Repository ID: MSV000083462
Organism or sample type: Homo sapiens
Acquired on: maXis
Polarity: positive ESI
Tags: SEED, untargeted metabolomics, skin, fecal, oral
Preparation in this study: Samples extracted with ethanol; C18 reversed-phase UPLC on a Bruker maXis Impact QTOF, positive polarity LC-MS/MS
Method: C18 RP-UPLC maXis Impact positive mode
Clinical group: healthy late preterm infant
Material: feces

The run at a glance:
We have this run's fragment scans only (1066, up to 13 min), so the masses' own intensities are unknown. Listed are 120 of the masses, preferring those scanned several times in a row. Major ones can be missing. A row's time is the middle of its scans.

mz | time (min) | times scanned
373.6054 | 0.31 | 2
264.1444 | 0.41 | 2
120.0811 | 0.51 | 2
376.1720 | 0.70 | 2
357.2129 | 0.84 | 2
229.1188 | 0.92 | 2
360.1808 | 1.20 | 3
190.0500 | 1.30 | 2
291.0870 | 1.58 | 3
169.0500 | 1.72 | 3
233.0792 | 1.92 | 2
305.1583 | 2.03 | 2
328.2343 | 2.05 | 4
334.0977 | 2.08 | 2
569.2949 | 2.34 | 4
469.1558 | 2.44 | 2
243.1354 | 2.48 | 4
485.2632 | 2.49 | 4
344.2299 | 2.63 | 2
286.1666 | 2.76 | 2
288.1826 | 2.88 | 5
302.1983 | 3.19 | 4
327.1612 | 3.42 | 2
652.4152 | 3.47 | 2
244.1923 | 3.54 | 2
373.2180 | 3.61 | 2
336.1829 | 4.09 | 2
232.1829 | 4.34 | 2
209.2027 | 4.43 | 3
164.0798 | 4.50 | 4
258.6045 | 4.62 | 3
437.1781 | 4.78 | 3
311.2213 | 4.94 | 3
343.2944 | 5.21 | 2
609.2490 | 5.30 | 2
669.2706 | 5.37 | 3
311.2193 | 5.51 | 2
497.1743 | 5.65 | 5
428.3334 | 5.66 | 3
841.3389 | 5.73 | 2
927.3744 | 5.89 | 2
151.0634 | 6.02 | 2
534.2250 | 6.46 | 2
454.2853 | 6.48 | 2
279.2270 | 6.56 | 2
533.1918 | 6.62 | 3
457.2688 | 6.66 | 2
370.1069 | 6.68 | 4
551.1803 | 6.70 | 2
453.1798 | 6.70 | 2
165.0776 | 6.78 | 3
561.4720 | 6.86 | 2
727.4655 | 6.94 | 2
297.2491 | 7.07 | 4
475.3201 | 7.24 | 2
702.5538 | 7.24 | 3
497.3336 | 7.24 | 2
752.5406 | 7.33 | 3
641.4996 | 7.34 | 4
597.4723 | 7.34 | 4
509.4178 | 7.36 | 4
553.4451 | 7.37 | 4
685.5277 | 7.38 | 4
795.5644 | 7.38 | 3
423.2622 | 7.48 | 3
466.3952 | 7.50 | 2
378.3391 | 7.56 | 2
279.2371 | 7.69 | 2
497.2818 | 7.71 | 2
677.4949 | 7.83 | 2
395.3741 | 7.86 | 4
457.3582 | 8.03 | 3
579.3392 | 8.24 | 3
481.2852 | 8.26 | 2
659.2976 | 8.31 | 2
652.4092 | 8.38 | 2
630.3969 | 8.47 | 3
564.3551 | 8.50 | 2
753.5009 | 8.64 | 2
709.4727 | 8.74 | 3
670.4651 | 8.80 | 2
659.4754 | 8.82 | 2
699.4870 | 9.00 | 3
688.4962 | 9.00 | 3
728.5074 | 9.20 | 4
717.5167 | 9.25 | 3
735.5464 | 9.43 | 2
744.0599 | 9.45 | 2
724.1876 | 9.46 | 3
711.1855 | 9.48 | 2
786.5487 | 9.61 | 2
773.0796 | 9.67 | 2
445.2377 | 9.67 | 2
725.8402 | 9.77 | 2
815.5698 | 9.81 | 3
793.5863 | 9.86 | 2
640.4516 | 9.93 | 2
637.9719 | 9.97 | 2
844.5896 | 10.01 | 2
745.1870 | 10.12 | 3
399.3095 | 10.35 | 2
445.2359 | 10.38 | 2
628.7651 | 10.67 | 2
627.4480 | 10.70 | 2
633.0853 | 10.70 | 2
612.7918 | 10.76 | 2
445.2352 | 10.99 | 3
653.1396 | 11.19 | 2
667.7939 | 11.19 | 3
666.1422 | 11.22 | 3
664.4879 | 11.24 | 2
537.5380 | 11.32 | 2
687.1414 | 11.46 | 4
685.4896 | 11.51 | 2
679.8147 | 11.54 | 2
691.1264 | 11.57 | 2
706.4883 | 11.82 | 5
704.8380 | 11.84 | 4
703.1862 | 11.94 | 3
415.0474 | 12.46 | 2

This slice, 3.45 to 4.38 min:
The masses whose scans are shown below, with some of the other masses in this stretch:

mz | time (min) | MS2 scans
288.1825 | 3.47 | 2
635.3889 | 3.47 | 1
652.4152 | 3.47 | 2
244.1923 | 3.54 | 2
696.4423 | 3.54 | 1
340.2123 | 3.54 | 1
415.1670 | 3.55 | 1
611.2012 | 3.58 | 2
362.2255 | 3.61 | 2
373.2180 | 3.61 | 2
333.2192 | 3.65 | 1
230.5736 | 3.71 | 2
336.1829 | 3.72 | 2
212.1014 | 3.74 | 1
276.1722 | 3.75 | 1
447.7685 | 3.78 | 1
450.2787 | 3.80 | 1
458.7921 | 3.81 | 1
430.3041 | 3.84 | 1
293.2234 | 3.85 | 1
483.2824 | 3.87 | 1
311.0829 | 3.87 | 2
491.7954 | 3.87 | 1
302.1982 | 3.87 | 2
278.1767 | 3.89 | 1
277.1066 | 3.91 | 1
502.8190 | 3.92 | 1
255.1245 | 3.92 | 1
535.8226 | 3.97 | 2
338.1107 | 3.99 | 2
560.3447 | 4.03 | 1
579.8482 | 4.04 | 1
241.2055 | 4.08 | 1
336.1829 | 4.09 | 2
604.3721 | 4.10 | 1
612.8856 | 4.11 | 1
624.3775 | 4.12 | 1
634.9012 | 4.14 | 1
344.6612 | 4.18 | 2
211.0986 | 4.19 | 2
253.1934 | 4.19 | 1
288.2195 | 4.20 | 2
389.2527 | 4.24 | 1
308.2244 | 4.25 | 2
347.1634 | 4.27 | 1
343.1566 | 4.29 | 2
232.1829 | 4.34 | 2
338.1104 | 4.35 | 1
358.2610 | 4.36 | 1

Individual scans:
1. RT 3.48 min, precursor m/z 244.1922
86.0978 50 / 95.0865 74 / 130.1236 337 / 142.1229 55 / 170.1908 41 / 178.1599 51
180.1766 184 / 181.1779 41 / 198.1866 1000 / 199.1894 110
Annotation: Likely formula C13H25NO3 ([M+H]+, ion C13H26NO3+). Class: Carboxylic acids and derivatives.
Peak formulas, by exact mass: 86.0978 = C5H12N+; 95.0865 = C7H11+; 130.1236 = C7H16NO+; 142.1229 = C8H16NO+; 170.1908 = C11H24N+ (loss of C2H2O3); 178.1599 = C12H20N+; 180.1766 = C12H22N+ (loss of CH2O2 + H2O); 198.1866 = C12H24NO+ (loss of CH2O2)

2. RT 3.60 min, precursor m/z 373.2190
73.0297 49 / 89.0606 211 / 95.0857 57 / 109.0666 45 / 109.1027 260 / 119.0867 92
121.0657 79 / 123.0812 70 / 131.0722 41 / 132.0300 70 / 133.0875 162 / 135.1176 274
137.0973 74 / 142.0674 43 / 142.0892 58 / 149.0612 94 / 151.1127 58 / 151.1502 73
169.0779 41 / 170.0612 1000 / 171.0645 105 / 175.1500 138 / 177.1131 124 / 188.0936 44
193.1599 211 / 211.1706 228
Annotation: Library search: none. Formula: undetermined. Small ions: 151.1502 C11H19+, 135.1176 C10H15+, 119.0867 C9H11+, 109.1027 C8H13+, 89.0606 C4H9O2+. Commonly read as 89.0606 (polyethylene glycol unit), though other structures fit.

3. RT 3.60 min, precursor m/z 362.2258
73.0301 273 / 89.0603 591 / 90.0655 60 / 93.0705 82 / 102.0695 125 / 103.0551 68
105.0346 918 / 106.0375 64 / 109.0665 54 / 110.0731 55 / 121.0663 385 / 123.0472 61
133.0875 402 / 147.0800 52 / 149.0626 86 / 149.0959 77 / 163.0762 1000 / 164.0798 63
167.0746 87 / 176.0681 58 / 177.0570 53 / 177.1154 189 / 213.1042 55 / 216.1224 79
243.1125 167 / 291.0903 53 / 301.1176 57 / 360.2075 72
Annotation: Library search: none. Formula: undetermined. Small ions: 121.0663 C8H9O+, 109.0665 C7H9O+, 103.0551 C8H7+, 93.0705 C7H9+, 89.0603 C4H9O2+, 73.0301 C3H5O2+. Commonly read as 89.0603 (polyethylene glycol unit), though other structures fit.

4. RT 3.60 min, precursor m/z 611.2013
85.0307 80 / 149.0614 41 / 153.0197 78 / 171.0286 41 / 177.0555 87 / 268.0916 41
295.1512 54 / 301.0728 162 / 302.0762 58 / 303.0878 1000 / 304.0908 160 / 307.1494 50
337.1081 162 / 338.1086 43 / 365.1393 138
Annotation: [M+H]+ of C28H34O15: Neohesperidin, COc1ccc(C2CC(=O)c3c(O)cc(OC4OC(CO)C(O)C(O)C4OC4OC(C)C(O)C(O)C4O)cc3O2)cc1O, or an isomer much like it. Class: Flavonoids.
Peak formulas, by exact mass: 149.0614 = C9H9O2+; 153.0197 = C7H5O4+; 171.0286 = C7H7O5+; 177.0555 = C10H9O3+; 295.1512 = C23H19+; 301.0728 = C16H13O6+; 303.0878 = C16H15O6+; 307.1494 = C24H19+; 337.1081 = C20H17O5+; 365.1393 = C22H21O5+

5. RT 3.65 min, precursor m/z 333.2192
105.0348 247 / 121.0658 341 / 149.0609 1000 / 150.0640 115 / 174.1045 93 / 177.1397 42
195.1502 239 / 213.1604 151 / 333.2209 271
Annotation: Likely formula C19H28N2O3 ([M+H]+, ion C19H29N2O3+).
Peak formulas, by exact mass: 105.0348 = C7H5O+; 121.0658 = C8H9O+; 149.0609 = C9H9O2+; 177.1397 = C11H17N2+; 195.1502 = C11H19N2O+; 213.1604 = C11H21N2O2+; 333.2209 = C19H29N2O3+ (precursor)

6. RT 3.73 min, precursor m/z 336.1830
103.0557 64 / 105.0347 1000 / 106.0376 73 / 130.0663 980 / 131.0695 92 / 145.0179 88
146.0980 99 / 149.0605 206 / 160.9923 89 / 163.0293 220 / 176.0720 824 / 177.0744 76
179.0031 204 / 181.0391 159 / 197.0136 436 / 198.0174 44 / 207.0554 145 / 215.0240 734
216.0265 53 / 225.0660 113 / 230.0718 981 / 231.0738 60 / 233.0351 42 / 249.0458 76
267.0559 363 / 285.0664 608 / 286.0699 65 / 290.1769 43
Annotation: Best ion formula, uncertain: C18H26NO5+. A better scan would help confirm this. Much of the strong signal is not assigned to this ion.

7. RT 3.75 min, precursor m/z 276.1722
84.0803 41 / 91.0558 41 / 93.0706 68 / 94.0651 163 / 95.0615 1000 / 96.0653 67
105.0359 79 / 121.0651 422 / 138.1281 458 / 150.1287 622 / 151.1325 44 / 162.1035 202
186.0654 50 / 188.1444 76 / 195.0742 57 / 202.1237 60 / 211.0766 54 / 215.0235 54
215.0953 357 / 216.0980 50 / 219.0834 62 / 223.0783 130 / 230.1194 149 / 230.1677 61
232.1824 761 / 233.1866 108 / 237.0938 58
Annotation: The ion is C15H22N3O2+.
Structure candidates for C15H21N3O2 [M+H]+, most likely first: CCCCCc1cccn1C(Cc1cnc[nH]1)C(=O)O (in silico): 0.12; something else: 0.88
Peak formulas, by exact mass: 84.0803 = C5H10N+; 91.0558 = C7H7+; 93.0706 = C7H9+; 94.0651 = C6H8N+; 95.0615 = C5H7N2+; 121.0651 = C8H9O+; 138.1281 = C9H16N+; 150.1287 = C10H16N+; 162.1035 = C9H12N3+; 188.1444 = C13H18N+ (loss of C2H4N2O2); 202.1237 = C13H16NO+ (loss of C2H6N2O); 230.1194 = C14H16NO2+ (loss of CH6N2); 230.1677 = C14H20N3+ (loss of CH2O2); 232.1824 = C14H22N3+ (loss of CO2)

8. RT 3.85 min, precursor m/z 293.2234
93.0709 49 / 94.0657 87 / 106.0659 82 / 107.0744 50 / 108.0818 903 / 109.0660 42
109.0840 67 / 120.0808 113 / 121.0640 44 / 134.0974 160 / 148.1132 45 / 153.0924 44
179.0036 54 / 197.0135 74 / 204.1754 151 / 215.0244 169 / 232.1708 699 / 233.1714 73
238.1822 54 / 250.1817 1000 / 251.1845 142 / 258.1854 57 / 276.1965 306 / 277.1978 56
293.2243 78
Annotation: Best ion formula, uncertain: C17H29N2O2+.
Peak formulas, by exact mass: 93.0709 = C7H9+; 94.0657 = C6H8N+; 106.0659 = C7H8N+; 108.0818 = C7H10N+; 109.0660 = C7H9O+; 120.0808 = C8H10N+; 121.0640 = C8H9O+; 134.0974 = C9H12N+; 148.1132 = C10H14N+; 153.0924 = C9H13O2+; 204.1754 = C14H22N+ (loss of C3H7NO2); 232.1708 = C15H22NO+ (loss of C2H7NO); 238.1822 = C14H24NO2+ (loss of C3H5N); 250.1817 = C15H24NO2+ (loss of C2H5N); 258.1854 = C17H24NO+ (loss of H2O + NH3); 276.1965 = C17H26NO2+ (loss of NH3); 293.2243 = C17H29N2O2+ (precursor)

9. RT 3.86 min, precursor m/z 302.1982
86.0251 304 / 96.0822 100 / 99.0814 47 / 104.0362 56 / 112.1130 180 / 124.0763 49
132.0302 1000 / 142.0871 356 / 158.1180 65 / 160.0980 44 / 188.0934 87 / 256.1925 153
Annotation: Likely formula C15H27NO5 ([M+H]+, ion C15H28NO5+). Class: Carboxylic acids and derivatives.
Peak formulas, by exact mass: 86.0251 = C3H4NO2+; 96.0822 = C6H10N+; 99.0814 = C6H11O+; 104.0362 = C3H6NO3+; 112.1130 = C7H14N+; 124.0763 = C7H10NO+; 132.0302 = C4H6NO4+; 142.0871 = C7H12NO2+; 158.1180 = C8H16NO2+; 160.0980 = C7H14NO3+; 188.0934 = C8H14NO4+; 256.1925 = C14H26NO3+ (loss of CH2O2)

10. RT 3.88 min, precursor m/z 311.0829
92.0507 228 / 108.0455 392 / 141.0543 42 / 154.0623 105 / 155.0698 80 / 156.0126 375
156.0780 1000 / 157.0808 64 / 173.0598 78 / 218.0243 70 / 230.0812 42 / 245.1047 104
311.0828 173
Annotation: Likely Sulfadimethoxine, COc1cc(NS(=O)(=O)c2ccc(N)cc2)nc(OC)n1 (C12H14N4O4S, [M+H]+). Class: Benzene and substituted derivatives.
Structure candidates for C12H14N4O4S [M+H]+, most likely first: Sulfadimethoxine, COc1cc(NS(=O)(=O)c2ccc(N)cc2)nc(OC)n1: 0.79; sulphamoprine, COc1cc(OC)nc(NS(=O)(=O)c2ccc(N)cc2)n1: 0.09; Sulfadoxine, COc1ncnc(NS(=O)(=O)c2ccc(N)cc2)c1OC: 0.05; something else: 0.07
Peak formulas, by exact mass: 92.0507 = C6H6N+ (piece *c1ccc(N)cc1); 108.0455 = C6H6NO+; 141.0543 = C7H9O3+; 154.0623 = C6H8N3O2+ (piece *Nc1cc(OC)nc(OC)n1); 156.0126 = C6H6NO2S+ (piece *S(=O)(=O)c1ccc(N)cc1); 156.0780 = C6H10N3O2+ (piece *Nc1cc(OC)nc(OC)n1); 218.0243 = C6H8N3O4S+ (piece *S(=O)(=O)Nc1cc(OC)nc(OC)n1); 245.1047 = C12H13N4O2+ (loss of H2O2S); 311.0828 = C12H15N4O4S+ (precursor)

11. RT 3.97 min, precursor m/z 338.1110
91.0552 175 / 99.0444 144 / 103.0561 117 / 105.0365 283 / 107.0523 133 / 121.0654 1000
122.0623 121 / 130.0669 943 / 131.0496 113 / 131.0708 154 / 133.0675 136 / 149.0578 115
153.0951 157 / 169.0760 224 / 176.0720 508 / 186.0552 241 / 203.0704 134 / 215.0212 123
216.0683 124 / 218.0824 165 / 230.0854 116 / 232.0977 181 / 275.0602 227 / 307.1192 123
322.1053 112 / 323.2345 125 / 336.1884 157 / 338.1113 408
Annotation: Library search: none. Formula: undetermined. Small ions: 91.0552 C7H7+. Commonly read as 91.0552 (benzyl or tropylium), though other structures fit.

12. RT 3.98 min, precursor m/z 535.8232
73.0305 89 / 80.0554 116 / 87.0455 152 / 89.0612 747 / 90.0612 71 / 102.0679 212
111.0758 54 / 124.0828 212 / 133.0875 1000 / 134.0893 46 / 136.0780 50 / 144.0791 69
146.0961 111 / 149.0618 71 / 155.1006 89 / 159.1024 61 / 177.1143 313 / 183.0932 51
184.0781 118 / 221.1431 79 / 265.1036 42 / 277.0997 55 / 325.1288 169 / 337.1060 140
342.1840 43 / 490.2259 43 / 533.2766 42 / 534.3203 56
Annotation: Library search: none. Formula: undetermined. Small ions: 89.0612 C4H9O2+, 87.0455 C4H7O2+. Commonly read as 89.0612 (polyethylene glycol unit), though other structures fit.

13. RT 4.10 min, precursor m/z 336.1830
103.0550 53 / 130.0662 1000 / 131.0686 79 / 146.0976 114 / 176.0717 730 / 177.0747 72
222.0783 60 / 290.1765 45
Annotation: Likely formula C18H25NO5 ([M+H]+, ion C18H26NO5+). Class: Carboxylic acids and derivatives.
Structure candidates for C18H25NO5 [M+H]+, most likely first: CCCCCC(=O)CC(NC(Cc1ccccc1)C(=O)O)C(=O)O (in silico): 0.17; something else: 0.83
Peak formulas, by exact mass: 103.0550 = C8H7+; 130.0662 = C9H8N+; 146.0976 = C10H12N+; 176.0717 = C10H10NO2+; 222.0783 = C11H12NO4+; 290.1765 = C17H24NO3+ (loss of CH2O2)

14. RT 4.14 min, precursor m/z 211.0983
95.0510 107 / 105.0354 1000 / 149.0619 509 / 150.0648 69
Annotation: Likely 2-(2-Hydroxyethoxy)ethyl benzoate, O=C(OCCOCCO)c1ccccc1 (C11H14O4, [M+H]+). Class: Benzene and substituted derivatives.
Structure candidates for C11H14O4 [M+H]+, most likely first: 2-(2-Hydroxyethoxy)ethyl benzoate, O=C(OCCOCCO)c1ccccc1: 0.74; something else: 0.26
Peak formulas, by exact mass: 95.0510 = C6H7O+; 105.0354 = C7H5O+ benzoyl; 149.0619 = C9H9O2+ (piece *CCOC(=O)c1ccccc1)

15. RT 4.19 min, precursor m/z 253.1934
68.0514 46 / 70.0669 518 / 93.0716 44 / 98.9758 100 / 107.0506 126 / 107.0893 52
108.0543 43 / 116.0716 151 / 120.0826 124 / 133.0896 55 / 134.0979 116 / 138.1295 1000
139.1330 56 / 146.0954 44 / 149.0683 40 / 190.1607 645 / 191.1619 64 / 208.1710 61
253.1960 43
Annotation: Best ion formula, uncertain: C14H25N2O2+. Class: Carboxylic acids and derivatives.
Peak formulas, by exact mass: 70.0669 = C4H8N+; 93.0716 = C7H9+; 107.0506 = C7H7O+; 116.0716 = C5H10NO2+; 120.0826 = C8H10N+; 134.0979 = C9H12N+; 138.1295 = C9H16N+; 190.1607 = C13H20N+ (loss of CH5NO2); 208.1710 = C13H22NO+ (loss of CH3NO)

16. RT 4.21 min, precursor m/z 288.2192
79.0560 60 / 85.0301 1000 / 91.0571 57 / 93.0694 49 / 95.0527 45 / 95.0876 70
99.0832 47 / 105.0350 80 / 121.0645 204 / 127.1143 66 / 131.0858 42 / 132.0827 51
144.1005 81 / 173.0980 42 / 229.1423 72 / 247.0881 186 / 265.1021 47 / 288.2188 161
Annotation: The ion is C15H30NO4+. Class: Fatty Acyls.
Peak formulas, by exact mass: 79.0560 = C6H7+; 85.0301 = C4H5O2+; 93.0694 = C7H9+; 105.0350 = C7H5O+; 121.0645 = C8H9O+; 131.0858 = C10H11+; 132.0827 = C9H10N+; 288.2188 = C15H30NO4+ (precursor)

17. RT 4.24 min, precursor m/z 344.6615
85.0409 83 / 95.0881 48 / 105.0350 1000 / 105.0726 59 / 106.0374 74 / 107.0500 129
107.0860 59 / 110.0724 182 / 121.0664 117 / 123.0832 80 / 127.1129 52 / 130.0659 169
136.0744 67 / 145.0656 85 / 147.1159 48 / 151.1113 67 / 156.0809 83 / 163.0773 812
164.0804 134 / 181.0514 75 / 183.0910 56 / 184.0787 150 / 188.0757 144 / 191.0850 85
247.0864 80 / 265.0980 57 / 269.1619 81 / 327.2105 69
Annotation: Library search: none. Formula: undetermined. Small ions: 130.0659 C9H8N+, 121.0664 C8H9O+, 107.0860 C8H11+, 85.0409 C3H5N2O+. Commonly read as 130.0659 (indole methylene), though other structures fit.

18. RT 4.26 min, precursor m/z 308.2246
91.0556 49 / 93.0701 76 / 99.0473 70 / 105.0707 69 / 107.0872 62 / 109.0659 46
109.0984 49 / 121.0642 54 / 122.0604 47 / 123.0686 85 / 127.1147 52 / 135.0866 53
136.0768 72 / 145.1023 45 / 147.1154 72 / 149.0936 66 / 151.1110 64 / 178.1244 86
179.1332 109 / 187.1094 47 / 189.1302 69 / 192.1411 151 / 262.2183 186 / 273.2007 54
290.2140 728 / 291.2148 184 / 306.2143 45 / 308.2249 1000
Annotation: Likely formula C18H29NO3 ([M+H]+, ion C18H30NO3+).
Peak formulas, by exact mass: 91.0556 = C7H7+; 93.0701 = C7H9+; 105.0707 = C8H9+; 107.0872 = C8H11+; 109.0659 = C7H9O+; 121.0642 = C8H9O+; 122.0604 = C7H8NO+; 136.0768 = C8H10NO+; 145.1023 = C11H13+; 151.1110 = C10H15O+; 178.1244 = C11H16NO+; 262.2183 = C17H28NO+ (loss of CH2O2); 290.2140 = C18H28NO2+ (loss of H2O); 308.2249 = C18H30NO3+ (precursor)

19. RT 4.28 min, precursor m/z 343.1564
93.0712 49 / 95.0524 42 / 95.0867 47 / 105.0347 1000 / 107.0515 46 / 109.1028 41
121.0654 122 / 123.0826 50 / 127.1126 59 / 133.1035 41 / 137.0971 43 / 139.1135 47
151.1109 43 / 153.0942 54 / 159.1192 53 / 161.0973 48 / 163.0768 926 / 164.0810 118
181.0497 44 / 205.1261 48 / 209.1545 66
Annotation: [M+H]+ of C20H22O5; best candidate, uncertain: Di(propylene glycol) dibenzoate, CC(COCC(C)OC(=O)c1ccccc1)OC(=O)c1ccccc1.
Structure candidates for C20H22O5 [M+H]+, most likely first: Di(propylene glycol) dibenzoate, CC(COCC(C)OC(=O)c1ccccc1)OC(=O)c1ccccc1: 0.50; 3-(3-benzoyloxypropoxy)propyl benzoate, O=C(OCCCOCCCOC(=O)c1ccccc1)c1ccccc1: 0.16; 2-(2-benzoyloxypropoxy)propyl benzoate, CC(COC(=O)c1ccccc1)OCC(C)OC(=O)c1ccccc1: 0.14; 2-(1-benzoyloxypropan-2-yloxy)propyl benzoate, CC(COC(=O)c1ccccc1)OC(C)COC(=O)c1ccccc1: 0.08; something else: 0.12
Peak formulas, by exact mass: 93.0712 = C7H9+; 95.0867 = C7H11+; 105.0347 = C7H5O+; 109.1028 = C8H13+; 121.0654 = C8H9O+; 123.0826 = C8H11O+; 127.1126 = C8H15O+; 137.0971 = C9H13O+; 139.1135 = C9H15O+; 161.0973 = C11H13O+; 163.0768 = C10H11O2+; 181.0497 = C9H9O4+

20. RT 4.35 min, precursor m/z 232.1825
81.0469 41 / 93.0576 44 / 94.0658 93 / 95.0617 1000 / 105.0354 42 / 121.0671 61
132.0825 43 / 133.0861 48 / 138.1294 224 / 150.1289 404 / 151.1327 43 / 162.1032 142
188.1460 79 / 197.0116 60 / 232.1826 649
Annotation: Likely formula C14H21N3 ([M+H]+, ion C14H22N3+).
Peak formulas, by exact mass: 94.0658 = C6H8N+; 95.0617 = C5H7N2+; 132.0825 = C9H10N+; 138.1294 = C9H16N+ (loss of C5H6N2); 150.1289 = C10H16N+ (loss of C4H6N2); 162.1032 = C9H12N3+ (loss of C5H10); 188.1460 = C13H18N+ (loss of CH4N2); 232.1826 = C14H22N3+ (precursor)

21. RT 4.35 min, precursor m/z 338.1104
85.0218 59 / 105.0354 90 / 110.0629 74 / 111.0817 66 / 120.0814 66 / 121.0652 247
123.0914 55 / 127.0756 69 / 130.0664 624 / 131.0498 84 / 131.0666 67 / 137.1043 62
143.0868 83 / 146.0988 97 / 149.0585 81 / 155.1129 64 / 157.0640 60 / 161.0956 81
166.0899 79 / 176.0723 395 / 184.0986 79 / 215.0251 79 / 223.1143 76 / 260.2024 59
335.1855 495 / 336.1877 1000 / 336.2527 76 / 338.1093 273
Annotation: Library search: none. Formula: undetermined. Small ions: 143.0868 C11H11+, 130.0664 C9H8N+, 120.0814 C8H10N+. Commonly read as 130.0664 (indole methylene), though other structures fit.

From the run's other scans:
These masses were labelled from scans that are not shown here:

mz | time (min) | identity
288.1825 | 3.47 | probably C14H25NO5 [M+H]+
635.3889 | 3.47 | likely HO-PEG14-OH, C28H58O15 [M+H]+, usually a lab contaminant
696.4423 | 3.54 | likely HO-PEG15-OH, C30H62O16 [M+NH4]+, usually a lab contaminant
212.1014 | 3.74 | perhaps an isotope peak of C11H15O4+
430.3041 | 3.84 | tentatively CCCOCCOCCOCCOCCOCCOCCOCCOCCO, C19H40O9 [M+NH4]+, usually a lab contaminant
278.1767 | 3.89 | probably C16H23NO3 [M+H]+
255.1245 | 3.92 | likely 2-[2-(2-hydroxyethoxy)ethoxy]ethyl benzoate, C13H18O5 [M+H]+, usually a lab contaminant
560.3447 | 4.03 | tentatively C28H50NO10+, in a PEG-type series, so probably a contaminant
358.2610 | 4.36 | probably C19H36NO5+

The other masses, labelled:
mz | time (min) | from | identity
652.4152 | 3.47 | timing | probably [M+NH4]+ of the molecule that gives 635.3889 (likely HO-PEG14-OH), usually a lab contaminant
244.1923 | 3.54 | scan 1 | probably C13H25NO3 [M+H]+
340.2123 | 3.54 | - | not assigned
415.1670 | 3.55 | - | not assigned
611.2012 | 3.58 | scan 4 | Neohesperidin or an isomer, C28H34O15 [M+H]+
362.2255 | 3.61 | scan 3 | not assigned
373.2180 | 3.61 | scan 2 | not assigned
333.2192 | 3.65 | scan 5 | probably C19H28N2O3 [M+H]+
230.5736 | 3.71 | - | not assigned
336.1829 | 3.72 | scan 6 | tentatively C18H26NO5+ (the spectrum may be mixed)
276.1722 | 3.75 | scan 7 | C15H22N3O2+
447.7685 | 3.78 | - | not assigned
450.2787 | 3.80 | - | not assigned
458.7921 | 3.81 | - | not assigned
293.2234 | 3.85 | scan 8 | tentatively C17H29N2O2+
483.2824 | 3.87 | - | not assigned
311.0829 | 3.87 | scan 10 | likely Sulfadimethoxine, C12H14N4O4S [M+H]+, often an added standard
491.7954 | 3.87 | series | likely an ethoxylated polymer, one of a series with steps of C2H4O
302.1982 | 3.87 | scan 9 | probably C15H27NO5 [M+H]+
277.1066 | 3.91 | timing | probably [M+Na]+ of the molecule that gives 255.1245 (likely 2-[2-(2-hydroxyethoxy)ethoxy]ethyl benzoate), usually a lab contaminant
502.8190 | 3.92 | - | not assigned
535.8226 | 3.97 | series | likely an ethoxylated polymer, one of a series with steps of C2H4O
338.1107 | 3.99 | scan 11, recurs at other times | not assigned (perhaps background, or a peak's tail)
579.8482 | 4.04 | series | likely an ethoxylated polymer, one of a series with steps of C2H4O
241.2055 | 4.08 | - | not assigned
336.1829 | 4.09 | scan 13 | probably C18H25NO5 [M+H]+
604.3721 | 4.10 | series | likely an ethoxylated polymer, one of a series with steps of C2H4O
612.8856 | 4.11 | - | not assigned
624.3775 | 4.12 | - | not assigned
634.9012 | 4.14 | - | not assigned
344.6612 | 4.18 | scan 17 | not assigned
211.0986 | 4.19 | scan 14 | likely 2-(2-Hydroxyethoxy)ethyl benzoate, C11H14O4 [M+H]+, usually a lab contaminant
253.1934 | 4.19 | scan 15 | tentatively C14H25N2O2+
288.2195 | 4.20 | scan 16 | C15H30NO4+
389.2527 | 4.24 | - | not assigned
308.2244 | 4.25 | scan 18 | probably C18H29NO3 [M+H]+
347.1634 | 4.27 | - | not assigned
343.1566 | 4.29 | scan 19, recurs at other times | tentatively Di(propylene glycol) dibenzoate, C20H22O5 [M+H]+, usually a lab contaminant (perhaps background, or a peak's tail)
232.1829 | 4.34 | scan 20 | probably C14H21N3 [M+H]+
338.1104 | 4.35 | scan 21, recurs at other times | not assigned (perhaps background, or a peak's tail)

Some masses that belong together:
- At 3.47 min, 2 masses probably come from one molecule, likely HO-PEG14-OH (C28H58O15), usually a lab contaminant: 635.3889 [M+H]+ and 652.4152 [M+NH4]+.
- At 3.92 min, 2 masses probably come from one molecule, likely 2-[2-(2-hydroxyethoxy)ethoxy]ethyl benzoate (C13H18O5), usually a lab contaminant: 255.1245 [M+H]+ and 277.1066 [M+Na]+.